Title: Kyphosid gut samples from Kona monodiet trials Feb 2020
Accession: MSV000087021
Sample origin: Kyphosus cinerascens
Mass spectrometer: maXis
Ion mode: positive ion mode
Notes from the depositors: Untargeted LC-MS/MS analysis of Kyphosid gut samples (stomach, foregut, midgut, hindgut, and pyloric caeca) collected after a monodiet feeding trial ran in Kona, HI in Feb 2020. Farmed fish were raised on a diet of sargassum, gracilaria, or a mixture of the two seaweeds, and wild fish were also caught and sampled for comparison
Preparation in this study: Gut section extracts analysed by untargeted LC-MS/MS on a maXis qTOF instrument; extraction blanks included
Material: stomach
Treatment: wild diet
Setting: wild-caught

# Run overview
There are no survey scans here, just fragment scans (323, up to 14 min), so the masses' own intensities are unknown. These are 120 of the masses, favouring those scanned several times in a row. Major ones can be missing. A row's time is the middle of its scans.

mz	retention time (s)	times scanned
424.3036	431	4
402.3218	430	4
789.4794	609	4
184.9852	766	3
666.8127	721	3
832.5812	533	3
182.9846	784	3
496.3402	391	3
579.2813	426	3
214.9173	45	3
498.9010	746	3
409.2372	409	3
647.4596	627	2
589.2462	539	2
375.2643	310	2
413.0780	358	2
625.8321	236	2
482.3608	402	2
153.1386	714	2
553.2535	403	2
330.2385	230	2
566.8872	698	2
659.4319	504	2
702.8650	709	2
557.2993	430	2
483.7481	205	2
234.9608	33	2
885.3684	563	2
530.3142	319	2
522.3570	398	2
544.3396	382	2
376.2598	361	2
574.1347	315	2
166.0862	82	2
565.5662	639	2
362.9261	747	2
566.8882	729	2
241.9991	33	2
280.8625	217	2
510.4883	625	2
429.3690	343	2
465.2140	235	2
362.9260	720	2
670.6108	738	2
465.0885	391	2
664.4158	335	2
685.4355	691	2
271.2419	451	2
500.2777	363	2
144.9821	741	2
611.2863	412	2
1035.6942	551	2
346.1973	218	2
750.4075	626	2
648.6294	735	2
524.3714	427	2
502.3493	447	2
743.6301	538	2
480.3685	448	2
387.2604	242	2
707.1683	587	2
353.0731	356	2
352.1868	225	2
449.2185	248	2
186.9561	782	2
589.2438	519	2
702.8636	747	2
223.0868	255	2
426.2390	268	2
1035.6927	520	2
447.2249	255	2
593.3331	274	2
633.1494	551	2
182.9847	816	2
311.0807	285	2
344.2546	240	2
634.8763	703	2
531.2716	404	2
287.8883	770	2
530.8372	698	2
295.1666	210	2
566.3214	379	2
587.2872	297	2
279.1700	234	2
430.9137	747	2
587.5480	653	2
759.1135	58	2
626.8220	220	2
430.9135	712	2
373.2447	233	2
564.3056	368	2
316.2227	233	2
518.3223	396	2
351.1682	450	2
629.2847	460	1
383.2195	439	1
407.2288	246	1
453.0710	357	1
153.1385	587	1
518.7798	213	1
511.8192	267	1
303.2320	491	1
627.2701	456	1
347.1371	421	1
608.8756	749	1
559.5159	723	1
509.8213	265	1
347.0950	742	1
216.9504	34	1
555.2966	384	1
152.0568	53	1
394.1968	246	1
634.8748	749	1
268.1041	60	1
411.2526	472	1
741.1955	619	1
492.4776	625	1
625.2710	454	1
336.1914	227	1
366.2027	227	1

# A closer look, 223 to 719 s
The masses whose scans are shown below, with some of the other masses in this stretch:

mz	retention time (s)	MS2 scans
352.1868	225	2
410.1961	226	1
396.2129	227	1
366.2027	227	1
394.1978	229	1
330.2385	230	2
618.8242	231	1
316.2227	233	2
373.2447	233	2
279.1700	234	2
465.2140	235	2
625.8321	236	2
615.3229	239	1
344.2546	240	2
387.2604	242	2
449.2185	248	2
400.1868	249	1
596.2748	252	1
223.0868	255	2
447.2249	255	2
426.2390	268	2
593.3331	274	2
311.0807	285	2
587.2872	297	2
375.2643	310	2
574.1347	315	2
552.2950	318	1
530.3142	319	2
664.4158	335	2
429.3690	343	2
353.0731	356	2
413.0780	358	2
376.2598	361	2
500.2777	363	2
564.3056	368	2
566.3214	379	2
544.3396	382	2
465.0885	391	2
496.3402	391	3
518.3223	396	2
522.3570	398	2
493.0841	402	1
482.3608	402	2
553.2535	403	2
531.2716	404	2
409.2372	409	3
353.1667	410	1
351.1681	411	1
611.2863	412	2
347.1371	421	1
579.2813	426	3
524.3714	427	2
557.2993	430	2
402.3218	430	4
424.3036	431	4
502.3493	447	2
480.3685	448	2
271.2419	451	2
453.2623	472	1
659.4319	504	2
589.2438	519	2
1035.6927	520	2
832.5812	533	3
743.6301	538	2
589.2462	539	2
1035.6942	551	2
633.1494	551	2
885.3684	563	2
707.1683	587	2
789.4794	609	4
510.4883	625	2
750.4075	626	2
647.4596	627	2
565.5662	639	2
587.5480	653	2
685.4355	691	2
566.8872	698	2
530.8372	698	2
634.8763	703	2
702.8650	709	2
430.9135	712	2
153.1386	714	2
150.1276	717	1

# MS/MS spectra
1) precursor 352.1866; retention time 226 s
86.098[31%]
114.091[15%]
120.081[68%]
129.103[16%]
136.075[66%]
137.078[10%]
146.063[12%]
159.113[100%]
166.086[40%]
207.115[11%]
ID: Best ion formula, uncertain: C17H26N3O5+. Another ion of the same compound would help confirm this. Estimated probability 0.90.
Peaks: 114.091 C6H12NO+; 120.081 C8H10N+; 129.103 C6H13N2O+; 136.075 C8H10NO+; 159.113 C7H15N2O2+ (C10H11NO3 lost); 166.086 C9H12NO2+ (C8H14N2O3 lost)

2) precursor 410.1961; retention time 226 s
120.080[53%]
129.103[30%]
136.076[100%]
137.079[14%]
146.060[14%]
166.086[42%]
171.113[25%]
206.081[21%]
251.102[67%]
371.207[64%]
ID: Best ion formula, uncertain: C24H28NO5+. Much of the strong signal is not assigned to this ion.

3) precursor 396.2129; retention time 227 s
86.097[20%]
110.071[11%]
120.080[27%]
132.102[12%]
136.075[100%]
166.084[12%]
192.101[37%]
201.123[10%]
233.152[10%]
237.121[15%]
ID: Tentatively Leu-Tyr-Thr, CC(C)CC(N)C(=O)NC(Cc1ccc(O)cc1)C(=O)NC(C(=O)O)C(C)O or a related isomer (C19H29N3O6, [M+H]+). A better scan would help confirm this. Estimated probability 0.51.
Peaks: 86.097 C5H12N+; 110.071 C5H8N3+; 120.080 C8H10N+; 132.102 C6H14NO2+; 136.075 C8H10NO+; 201.123 C9H17N2O3+ (C10H13NO3 lost)

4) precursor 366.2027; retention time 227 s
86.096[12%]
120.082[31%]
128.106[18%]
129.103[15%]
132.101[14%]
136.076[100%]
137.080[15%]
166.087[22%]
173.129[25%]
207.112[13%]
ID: Likely formula C18H27N3O5 ([M+H]+, ion C18H28N3O5+). Estimated probability 0.93.
Structure candidates for C18H27N3O5 [M+H]+, most likely first: Ala-Tyr-Leu, CC(C)CC(NC(=O)C(Cc1ccc(O)cc1)NC(=O)C(C)N)C(=O)O, p=0.05; Ala-Tyr-Ile, CCC(C)C(NC(=O)C(Cc1ccc(O)cc1)NC(=O)C(C)N)C(=O)O, p=0.04; Tyr-Ala-Leu, CC(C)CC(NC(=O)C(C)NC(=O)C(N)Cc1ccc(O)cc1)C(=O)O, p=0.04; something else, p=0.87
Peaks: 86.096 C5H12N+; 120.082 C8H10N+; 128.106 C7H14NO+; 129.103 C6H13N2O+; 136.076 C8H10NO+; 166.087 C9H12NO2+; 173.129 C8H17N2O2+ (C10H11NO3 lost); 207.112 C11H15N2O2+ (C7H13NO3 lost)

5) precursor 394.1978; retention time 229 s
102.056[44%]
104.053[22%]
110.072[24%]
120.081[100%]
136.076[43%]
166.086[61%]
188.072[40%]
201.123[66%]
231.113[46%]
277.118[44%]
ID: Tentatively Glu-Val-Phe, CC(C)C(NC(=O)C(N)CCC(=O)O)C(=O)NC(Cc1ccccc1)C(=O)O or a related isomer (C19H27N3O6, [M+H]+). Estimated probability 0.56.
Structure candidates for C19H27N3O6 [M+H]+, most likely first: Glu-Val-Phe, CC(C)C(NC(=O)C(N)CCC(=O)O)C(=O)NC(Cc1ccccc1)C(=O)O, p=0.07; Val-Glu-Phe, CC(C)C(N)C(=O)NC(CCC(=O)O)C(=O)NC(Cc1ccccc1)C(=O)O, p=0.03; something else, p=0.90
Peaks: 102.056 C4H8NO2+; 120.081 C8H10N+; 136.076 C8H10NO+; 166.086 C9H12NO2+; 231.113 C13H15N2O2+ (C6H13NO4 lost); 277.118 C14H17N2O4+ (C5H11NO2 lost)

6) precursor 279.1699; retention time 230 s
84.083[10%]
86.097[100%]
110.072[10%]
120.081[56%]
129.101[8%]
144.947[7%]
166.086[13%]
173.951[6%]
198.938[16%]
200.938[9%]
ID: Tentatively 2-[[(2S)-2-amino-3-phenylpropanoyl]amino]hexanoic acid, CCCCC(NC(=O)C(N)Cc1ccccc1)C(=O)O or a related isomer (C15H22N2O3, [M+H]+). Estimated probability 0.52. Class: Carboxylic acids and derivatives. A better scan would help confirm this.
Peaks: 86.097 C5H12N+ (C10H11NO3 lost); 120.081 C8H10N+ (C7H13NO3 lost); 166.086 C9H12NO2+ (C6H11NO lost)

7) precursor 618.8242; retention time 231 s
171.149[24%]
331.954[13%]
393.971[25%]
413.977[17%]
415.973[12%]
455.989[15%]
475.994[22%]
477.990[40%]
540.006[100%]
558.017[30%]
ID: Reads as inorganic or metal-containing ion. Estimated probability 0.80.

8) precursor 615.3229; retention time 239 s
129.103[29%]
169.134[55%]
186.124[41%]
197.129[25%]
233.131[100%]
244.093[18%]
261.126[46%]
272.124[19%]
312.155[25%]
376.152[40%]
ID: Fragments with one fitting formula: 169.134 C9H17N2O+, 129.103 C6H13N2O+. No formula scored well. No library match.

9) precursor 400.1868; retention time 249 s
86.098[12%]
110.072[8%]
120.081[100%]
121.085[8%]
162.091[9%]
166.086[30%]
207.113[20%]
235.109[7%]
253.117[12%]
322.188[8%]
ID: [M+H]+ of C21H25N3O5; probably Phe-Ser-Phe, NC(Cc1ccccc1)C(=O)NC(CO)C(=O)NC(Cc1ccccc1)C(=O)O or a near isomer. Estimated probability 0.75. Class: Polypeptides.
Peaks: 110.072 C5H8N3+; 120.081 C8H10N+; 166.086 C9H12NO2+; 207.113 C11H15N2O2+ (C10H11NO3 lost); 235.109 C12H15N2O3+ (C9H11NO2 lost)

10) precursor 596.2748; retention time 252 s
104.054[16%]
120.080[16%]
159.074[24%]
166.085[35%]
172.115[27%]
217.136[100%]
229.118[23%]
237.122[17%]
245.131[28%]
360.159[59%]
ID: Likely formula C27H41N5O8S ([M+H]+, ion C27H42N5O8S+). Estimated probability 0.97. Class: Carboxylic acids and derivatives.
Structure candidates for C27H41N5O8S [M+H]+, most likely first: CSCCC(N)C(=O)NC(CC(C)C)C(=O)NC(CC(=O)O)C(=O)NC(C)C(=O)NC(Cc1ccccc1)C(=O)O (in silico), p=0.19; something else, p=0.81
Peaks: 104.054 C4H10NS+; 120.080 C8H10N+; 166.085 C7H10N4O+•; 172.115 C9H18NS+; 217.136 C10H21N2OS+; 229.118 C10H17N2O4+; 360.159 C15H26N3O5S+

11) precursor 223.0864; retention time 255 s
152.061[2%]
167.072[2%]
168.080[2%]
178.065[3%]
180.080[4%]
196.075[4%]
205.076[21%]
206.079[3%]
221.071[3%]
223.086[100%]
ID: Likely formula C14H10N2O ([M+H]+, ion C14H11N2O+). Estimated probability 0.99.
Structure candidates for C14H10N2O [M+H]+, most likely first: Lophocladine A, O=c1[nH]cc(-c2ccccc2)c2ccncc12, p=0.18; 5-phenyl-3H-quinazolin-4-one, O=c1[nH]cnc2cccc(-c3ccccc3)c12, p=0.03; something else, p=0.79
Peaks: 167.072 C12H9N+•; 178.065 C13H8N+ (CH3NO lost); 196.075 C13H10NO+ (HCN lost); 205.076 C14H9N2+ (H2O lost); 223.086 precursor

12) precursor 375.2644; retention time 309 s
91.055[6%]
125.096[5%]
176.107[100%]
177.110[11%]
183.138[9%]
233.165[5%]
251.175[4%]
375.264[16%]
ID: Likely formula C22H34N2O3 ([M+H]+, ion C22H35N2O3+). Estimated probability 0.87. Class: Benzene and substituted derivatives.
Peaks: 91.055 C7H7+; 125.096 C8H13O+; 176.107 C11H14NO+ (C11H21NO2 lost); 183.138 C11H19O2+ (C11H16N2O lost); 233.165 C14H21N2O+ (C8H14O2 lost); 251.175 C14H23N2O2+ (C8H12O lost); 375.264 precursor

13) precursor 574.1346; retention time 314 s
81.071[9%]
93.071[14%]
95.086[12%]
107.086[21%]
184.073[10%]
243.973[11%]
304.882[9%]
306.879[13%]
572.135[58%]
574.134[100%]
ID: Fragments with one fitting formula: 107.086 C8H11+, 95.086 C7H11+. No formula scored well. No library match.

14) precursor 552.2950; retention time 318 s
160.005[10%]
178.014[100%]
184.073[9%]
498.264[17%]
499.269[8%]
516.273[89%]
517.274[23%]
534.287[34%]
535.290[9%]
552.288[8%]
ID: Likely formula C27H47NO7S ([M+Na]+, ion C27H47NNaO7S+). Estimated probability 0.98. Class: Steroids and steroid derivatives.
Structure candidates for C27H47NO7S [M+Na]+, most likely first: CC(CCC(=O)NC(CO)CS(=O)(=O)O)C1CCC2C3CCC4CC(O)CCC4(C)C3CC(O)C12C, p=0.30; CC(CCC(=O)NC(CO)CS(=O)(=O)O)C1CCC2C3C(O)CC4CC(O)CCC4(C)C3CCC12C (in silico), p=0.11; something else, p=0.59
Peaks: 160.005 C3H7NNaO3S+; 534.287 C27H45NNaO6S+ (H2O lost)

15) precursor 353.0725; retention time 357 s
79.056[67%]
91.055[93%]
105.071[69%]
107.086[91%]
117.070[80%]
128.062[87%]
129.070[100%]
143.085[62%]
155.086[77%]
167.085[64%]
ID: Fragments with one fitting formula: 129.070 C10H9+, 117.070 C9H9+, 107.086 C8H11+. No formula scored well. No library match.

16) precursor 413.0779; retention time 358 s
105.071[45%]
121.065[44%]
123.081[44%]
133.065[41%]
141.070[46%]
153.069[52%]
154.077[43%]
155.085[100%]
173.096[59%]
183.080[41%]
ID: Fragments with one fitting formula: 141.070 C11H9+, 123.081 C8H11O+, 121.065 C8H9O+. No formula scored well. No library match.

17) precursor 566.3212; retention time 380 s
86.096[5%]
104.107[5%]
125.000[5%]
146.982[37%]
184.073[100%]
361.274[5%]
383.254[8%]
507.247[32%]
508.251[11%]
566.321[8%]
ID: Ion formula C28H50NNaO7P+; adduct and structure open. Estimated probability 1.00. Class: Glycerophospholipids.
Peaks: 86.096 C5H12N+; 104.107 C5H14NO+; 146.982 C2H5NaO4P+; 361.274 C23H37O3+; 507.247 C25H41NaO7P+ (C3H9N lost); 566.321 precursor

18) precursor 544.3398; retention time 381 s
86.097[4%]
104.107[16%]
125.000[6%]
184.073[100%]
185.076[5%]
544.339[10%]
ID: [M+H]+ of LPC 20:4, C28H50NO7P (rule-based lipid annotation).
Peaks: 86.097 C5H12N+; 104.107 C5H14NO+; 125.000 C2H6O4P+; 184.073 C5H15NO4P+; 544.339 precursor

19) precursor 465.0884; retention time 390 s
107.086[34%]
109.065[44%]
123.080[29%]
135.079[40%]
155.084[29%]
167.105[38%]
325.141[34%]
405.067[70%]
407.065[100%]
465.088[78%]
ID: Likely formula C20H27BrO6 ([M+Na]+, ion C20H27BrNaO6+). Estimated probability 0.93.
Peaks: 107.086 C8H11+; 109.065 C7H9O+; 123.080 C8H11O+; 167.105 C8H16NaO2+; 325.141 C18H22NaO4+ (C2H5BrO2 lost); 405.067 C18H23BrNaO4+ (C2H4O2 lost); 465.088 precursor

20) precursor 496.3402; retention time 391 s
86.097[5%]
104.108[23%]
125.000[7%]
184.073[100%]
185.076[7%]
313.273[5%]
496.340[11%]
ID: LPC 16:0, C24H50NO7P, [M+H]+; lysophosphatidylcholine by its class-specific fragments.
Peaks: 86.097 C5H12N+; 104.108 C5H14NO+; 125.000 C2H6O4P+; 184.073 C5H15NO4P+; 313.273 C19H37O3+ (C5H14NO4P lost); 496.340 precursor

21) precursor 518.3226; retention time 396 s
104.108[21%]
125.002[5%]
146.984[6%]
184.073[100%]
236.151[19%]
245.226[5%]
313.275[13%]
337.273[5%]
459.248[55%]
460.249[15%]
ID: Appears at about the same time as scan 20, and together they fit one molecule, C24H50NO7P, as [M+H]+ there and [M+Na]+ here. So this ion is probably C24H50NNaO7P+.
Peaks: 104.108 C5H14NO+; 146.984 C4H4O4P+; 313.275 C19H37O3+; 337.273 C19H38NaO3+ (C5H12NO4P lost); 459.248 C21H41NaO7P+ (C3H9N lost)

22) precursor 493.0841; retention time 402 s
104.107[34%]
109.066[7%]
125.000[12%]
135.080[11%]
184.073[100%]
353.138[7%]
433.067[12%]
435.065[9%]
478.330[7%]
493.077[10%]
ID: Fragments with one fitting formula: 135.080 C9H11O+, 104.107 C5H14NO+. No formula scored well. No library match.

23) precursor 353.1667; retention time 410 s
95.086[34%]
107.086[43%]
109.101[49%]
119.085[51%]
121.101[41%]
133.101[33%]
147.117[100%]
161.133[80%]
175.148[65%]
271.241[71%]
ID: Fragments with one fitting formula: 161.133 C12H17+, 147.117 C11H15+, 133.101 C10H13+, 121.101 C9H13+, 119.085 C9H11+, 109.101 C8H13+, 107.086 C8H11+, 95.086 C7H11+. No formula scored well. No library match.

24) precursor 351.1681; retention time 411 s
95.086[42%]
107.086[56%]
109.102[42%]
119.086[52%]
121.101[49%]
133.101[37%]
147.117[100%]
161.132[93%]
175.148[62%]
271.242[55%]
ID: Fragments with one fitting formula: 147.117 C11H15+, 133.101 C10H13+, 121.101 C9H13+, 119.086 C9H11+, 109.102 C8H13+, 107.086 C8H11+, 95.086 C7H11+. No formula scored well. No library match.

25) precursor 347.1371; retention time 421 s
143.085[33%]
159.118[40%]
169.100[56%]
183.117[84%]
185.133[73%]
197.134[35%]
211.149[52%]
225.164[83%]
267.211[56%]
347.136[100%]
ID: Fragments with one fitting formula: 143.085 C11H11+. Tentative formulas, best first: C14H24N2O6P+, score 0.11. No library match.

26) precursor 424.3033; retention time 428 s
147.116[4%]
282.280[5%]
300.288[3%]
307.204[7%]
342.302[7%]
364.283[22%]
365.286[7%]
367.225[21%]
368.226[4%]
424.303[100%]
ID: Best ion formula, uncertain: C22H43NNaO5+.

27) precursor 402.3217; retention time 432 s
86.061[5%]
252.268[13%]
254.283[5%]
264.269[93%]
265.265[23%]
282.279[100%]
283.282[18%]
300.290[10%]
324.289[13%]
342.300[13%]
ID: Likely formula C22H43NO5 ([M+H]+, ion C22H44NO5+). Estimated probability 0.97. Class: Carboxylic acids and derivatives.
Structure candidates for C22H43NO5 [M+H]+, most likely first: CCCCCCCCCCCCCCC(OC(C)=O)C(O)C(CO)NC(C)=O, p=0.17; CCCCCCCCCCCCCCC(O)C(OC(C)=O)C(CO)NC(C)=O, p=0.08; CCCCCCCCCCCCCCC(OC(C)=O)C(OC(C)=O)C(N)CO, p=0.04; CCCCCCCCCCCCCCC(O)C(O)C(CO)N(C(C)=O)C(C)=O, p=0.04; something else, p=0.67
Peaks: 264.269 C18H34N+ (C4H10O5 lost); 282.279 C18H36NO+ (C4H8O4 lost); 300.290 C18H38NO2+ (C4H6O3 lost); 342.300 C20H40NO3+ (C2H4O2 lost)

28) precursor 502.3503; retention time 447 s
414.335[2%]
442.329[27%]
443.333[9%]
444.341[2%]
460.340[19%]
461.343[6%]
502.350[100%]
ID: Ion formula C28H49NNaO5+; adduct and structure open. Another ion of the same compound would help confirm this. Estimated probability 0.93.
Peaks: 414.335 C25H45NNaO2+ (C3H4O3 lost); 442.329 C26H45NNaO3+ (C2H4O2 lost); 460.340 C26H47NNaO4+ (C2H2O lost); 502.350 precursor

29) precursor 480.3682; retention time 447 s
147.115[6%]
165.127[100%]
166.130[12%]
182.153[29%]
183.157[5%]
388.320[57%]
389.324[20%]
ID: Ion formula C28H50NO5+; adduct and structure open. Estimated probability 0.95.
Peaks: 165.127 C11H17O+; 182.153 C11H20NO+

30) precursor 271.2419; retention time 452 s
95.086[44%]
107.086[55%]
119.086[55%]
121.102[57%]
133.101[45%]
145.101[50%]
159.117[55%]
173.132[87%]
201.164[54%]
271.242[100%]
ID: Ion formula C20H31+; adduct and structure open. Estimated probability 1.00.
Peaks: 95.086 C7H11+ (C13H20 lost); 107.086 C8H11+ (C12H20 lost); 119.086 C9H11+ (C11H20 lost); 121.102 C9H13+ (C11H18 lost); 133.101 C10H13+ (C10H18 lost); 145.101 C11H13+ (C9H18 lost); 159.117 C12H15+ (C8H16 lost); 173.132 C13H17+ (C7H14 lost); 201.164 C15H21+ (C5H10 lost); 271.242 precursor

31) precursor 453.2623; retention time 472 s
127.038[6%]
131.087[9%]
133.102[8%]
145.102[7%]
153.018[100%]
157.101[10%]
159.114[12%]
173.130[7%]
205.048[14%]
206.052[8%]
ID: Fragments with one fitting formula: 157.101 C12H13+, 133.102 C10H13+. No formula scored well. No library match.

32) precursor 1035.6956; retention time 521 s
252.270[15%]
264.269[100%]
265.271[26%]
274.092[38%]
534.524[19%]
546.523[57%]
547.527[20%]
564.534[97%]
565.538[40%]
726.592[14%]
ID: Likely formula C53H98N2O17 ([M+H]+, ion C53H99N2O17+). Much of the strong signal is not assigned to this ion.

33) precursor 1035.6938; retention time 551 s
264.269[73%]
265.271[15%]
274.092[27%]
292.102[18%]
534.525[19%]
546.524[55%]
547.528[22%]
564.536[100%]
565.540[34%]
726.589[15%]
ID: Likely formula C53H98N2O17 ([M+H]+, ion C53H99N2O17+). Much of the strong signal is not assigned to this ion.

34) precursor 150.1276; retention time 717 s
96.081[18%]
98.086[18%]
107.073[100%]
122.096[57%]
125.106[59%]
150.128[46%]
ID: Ion formula C10H16N+; adduct and structure open. Estimated probability 1.00.
Peaks: 96.081 C6H10N+ (C4H6 lost); 107.073 C7H9N+•; 122.096 C8H12N+ (C2H4 lost); 150.128 precursor

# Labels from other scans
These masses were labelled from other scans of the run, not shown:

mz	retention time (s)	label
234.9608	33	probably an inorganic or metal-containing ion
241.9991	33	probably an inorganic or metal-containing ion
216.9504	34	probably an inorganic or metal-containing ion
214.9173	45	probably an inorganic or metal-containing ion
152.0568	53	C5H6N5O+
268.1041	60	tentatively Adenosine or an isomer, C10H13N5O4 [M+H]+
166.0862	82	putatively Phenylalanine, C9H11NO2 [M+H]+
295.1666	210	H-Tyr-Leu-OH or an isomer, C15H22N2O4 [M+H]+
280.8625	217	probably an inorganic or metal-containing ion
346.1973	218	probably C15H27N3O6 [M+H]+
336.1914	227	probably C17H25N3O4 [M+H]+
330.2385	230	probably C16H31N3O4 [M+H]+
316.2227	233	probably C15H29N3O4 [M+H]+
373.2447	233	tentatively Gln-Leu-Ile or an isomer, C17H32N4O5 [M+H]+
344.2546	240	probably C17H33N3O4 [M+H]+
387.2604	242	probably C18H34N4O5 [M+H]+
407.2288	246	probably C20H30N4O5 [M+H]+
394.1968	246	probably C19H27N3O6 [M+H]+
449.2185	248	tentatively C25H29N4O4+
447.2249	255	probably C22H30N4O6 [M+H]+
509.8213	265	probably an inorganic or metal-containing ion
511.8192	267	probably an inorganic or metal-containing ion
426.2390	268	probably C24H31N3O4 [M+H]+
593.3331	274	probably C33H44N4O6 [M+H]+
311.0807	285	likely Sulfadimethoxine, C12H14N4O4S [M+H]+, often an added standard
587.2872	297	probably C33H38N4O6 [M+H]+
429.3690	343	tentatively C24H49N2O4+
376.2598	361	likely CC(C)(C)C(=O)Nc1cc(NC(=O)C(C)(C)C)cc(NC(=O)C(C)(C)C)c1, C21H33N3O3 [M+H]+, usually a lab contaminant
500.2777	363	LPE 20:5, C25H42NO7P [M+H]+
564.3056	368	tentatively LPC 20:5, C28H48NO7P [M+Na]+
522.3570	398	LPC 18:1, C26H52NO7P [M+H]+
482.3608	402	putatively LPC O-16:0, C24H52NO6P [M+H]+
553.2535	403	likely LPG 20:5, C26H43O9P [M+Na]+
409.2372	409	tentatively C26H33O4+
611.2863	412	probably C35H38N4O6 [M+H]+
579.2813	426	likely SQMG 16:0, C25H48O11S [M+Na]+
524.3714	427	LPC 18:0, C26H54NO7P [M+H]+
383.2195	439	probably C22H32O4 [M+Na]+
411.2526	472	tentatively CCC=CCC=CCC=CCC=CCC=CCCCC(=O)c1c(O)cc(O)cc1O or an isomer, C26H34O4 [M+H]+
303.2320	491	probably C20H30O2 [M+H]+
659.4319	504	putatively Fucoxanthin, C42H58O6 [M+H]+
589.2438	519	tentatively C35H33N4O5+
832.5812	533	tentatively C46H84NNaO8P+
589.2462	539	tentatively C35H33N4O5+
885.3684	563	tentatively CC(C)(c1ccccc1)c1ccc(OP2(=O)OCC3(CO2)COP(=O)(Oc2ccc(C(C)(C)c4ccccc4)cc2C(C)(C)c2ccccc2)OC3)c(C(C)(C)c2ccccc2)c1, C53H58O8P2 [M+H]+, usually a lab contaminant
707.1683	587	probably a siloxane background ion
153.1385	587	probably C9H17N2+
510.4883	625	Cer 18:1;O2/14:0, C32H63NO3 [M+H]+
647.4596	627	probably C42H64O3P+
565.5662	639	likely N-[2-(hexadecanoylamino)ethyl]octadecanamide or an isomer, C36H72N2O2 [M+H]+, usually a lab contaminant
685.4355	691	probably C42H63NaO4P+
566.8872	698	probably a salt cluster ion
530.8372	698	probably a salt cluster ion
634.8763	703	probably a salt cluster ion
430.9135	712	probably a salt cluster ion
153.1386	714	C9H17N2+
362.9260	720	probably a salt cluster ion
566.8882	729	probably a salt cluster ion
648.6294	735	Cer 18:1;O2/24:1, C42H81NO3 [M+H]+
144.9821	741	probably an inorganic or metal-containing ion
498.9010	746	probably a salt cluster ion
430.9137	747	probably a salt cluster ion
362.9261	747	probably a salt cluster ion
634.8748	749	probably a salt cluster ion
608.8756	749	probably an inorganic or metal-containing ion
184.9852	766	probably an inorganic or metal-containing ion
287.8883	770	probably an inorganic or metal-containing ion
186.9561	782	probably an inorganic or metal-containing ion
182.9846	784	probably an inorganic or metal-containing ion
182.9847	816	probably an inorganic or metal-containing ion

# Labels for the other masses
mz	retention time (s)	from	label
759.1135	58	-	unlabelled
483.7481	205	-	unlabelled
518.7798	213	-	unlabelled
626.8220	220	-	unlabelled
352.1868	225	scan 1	tentatively C17H26N3O5+
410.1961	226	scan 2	tentatively C24H28NO5+ (the spectrum may be mixed)
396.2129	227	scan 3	tentatively Leu-Tyr-Thr or an isomer, C19H29N3O6 [M+H]+
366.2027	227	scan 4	probably C18H27N3O5 [M+H]+
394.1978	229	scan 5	tentatively Glu-Val-Phe or an isomer, C19H27N3O6 [M+H]+
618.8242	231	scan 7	probably an inorganic or metal-containing ion
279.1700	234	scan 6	tentatively 2-[[(2S)-2-amino-3-phenylpropanoyl]amino]hexanoic acid or an isomer, C15H22N2O3 [M+H]+
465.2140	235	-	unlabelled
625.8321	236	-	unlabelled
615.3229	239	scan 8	unlabelled
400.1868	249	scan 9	likely Phe-Ser-Phe or an isomer, C21H25N3O5 [M+H]+
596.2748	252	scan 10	probably C27H41N5O8S [M+H]+
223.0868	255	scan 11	probably C14H10N2O [M+H]+
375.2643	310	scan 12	probably C22H34N2O3 [M+H]+
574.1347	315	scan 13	unlabelled
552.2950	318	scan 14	probably C27H47NO7S [M+Na]+
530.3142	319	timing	probably [M+H]+ of the molecule that gives 552.2950 (C27H47NO7S)
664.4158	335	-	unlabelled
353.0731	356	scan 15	unlabelled
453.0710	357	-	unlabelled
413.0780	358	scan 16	unlabelled
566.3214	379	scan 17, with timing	probably [M+Na]+ of the molecule that gives 544.3396 (LPC 20:4)
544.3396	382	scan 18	LPC 20:4, C28H50NO7P [M+H]+
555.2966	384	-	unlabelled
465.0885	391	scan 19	probably C20H27BrO6 [M+Na]+
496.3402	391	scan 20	LPC 16:0, C24H50NO7P [M+H]+
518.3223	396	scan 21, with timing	probably [M+Na]+ of the molecule that gives 496.3402 (LPC 16:0)
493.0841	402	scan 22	unlabelled
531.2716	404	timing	probably [M+H]+ of the molecule that gives 553.2535 (likely LPG 20:5)
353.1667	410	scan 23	unlabelled
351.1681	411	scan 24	unlabelled
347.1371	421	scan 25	unlabelled
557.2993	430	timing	probably [M+H]+ of the molecule that gives 579.2813 (likely SQMG 16:0)
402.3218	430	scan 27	probably C22H43NO5 [M+H]+
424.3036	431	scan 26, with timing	probably [M+Na]+ of the molecule that gives 402.3218 (C22H43NO5)
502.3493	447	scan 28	probably C28H49NNaO5+
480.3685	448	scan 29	C28H50NO5+
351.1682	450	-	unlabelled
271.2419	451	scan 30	C20H31+
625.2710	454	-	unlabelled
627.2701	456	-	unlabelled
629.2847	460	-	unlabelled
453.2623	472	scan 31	unlabelled
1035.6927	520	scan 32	probably C53H98N2O17 [M+H]+ (the spectrum may be mixed)
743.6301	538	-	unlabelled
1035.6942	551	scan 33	probably C53H98N2O17 [M+H]+ (the spectrum may be mixed)
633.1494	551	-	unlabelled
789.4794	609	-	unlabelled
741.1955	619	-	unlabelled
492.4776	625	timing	probably [M+H-H2O]+ of the molecule that gives 510.4883 (Cer 18:1;O2/14:0)
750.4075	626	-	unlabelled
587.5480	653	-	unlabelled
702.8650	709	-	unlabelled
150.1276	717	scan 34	C10H16N+
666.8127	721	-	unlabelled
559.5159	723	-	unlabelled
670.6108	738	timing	probably [M+Na]+ of the molecule that gives 648.6294 (Cer 18:1;O2/24:1)
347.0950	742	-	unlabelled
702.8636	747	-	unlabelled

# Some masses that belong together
- At 318 s, 2 masses probably come from one molecule, C27H47NO7S: 552.2950 [M+Na]+ and 530.3142 [M+H]+.
- At 382 s, 2 masses probably come from one molecule, LPC 20:4 (C28H50NO7P): 544.3396 [M+H]+ and 566.3214 [M+Na]+.
- At 391 s, 2 masses probably come from one molecule, LPC 16:0 (C24H50NO7P): 496.3402 [M+H]+ and 518.3223 [M+Na]+.
- At 403 s, 2 masses probably come from one molecule, likely LPG 20:5 (C26H43O9P): 553.2535 [M+Na]+ and 531.2716 [M+H]+.
- At 426 s, 2 masses probably come from one molecule, likely SQMG 16:0 (C25H48O11S): 579.2813 [M+Na]+ and 557.2993 [M+H]+.
- At 430 s, 2 masses probably come from one molecule, C22H43NO5: 402.3218 [M+H]+ and 424.3036 [M+Na]+.
- At 625 s, 2 masses probably come from one molecule, Cer 18:1;O2/14:0 (C32H63NO3): 510.4883 [M+H]+ and 492.4776 [M+H-H2O]+.
- At 735 s, 2 masses probably come from one molecule, Cer 18:1;O2/24:1 (C42H81NO3): 648.6294 [M+H]+ and 670.6108 [M+Na]+.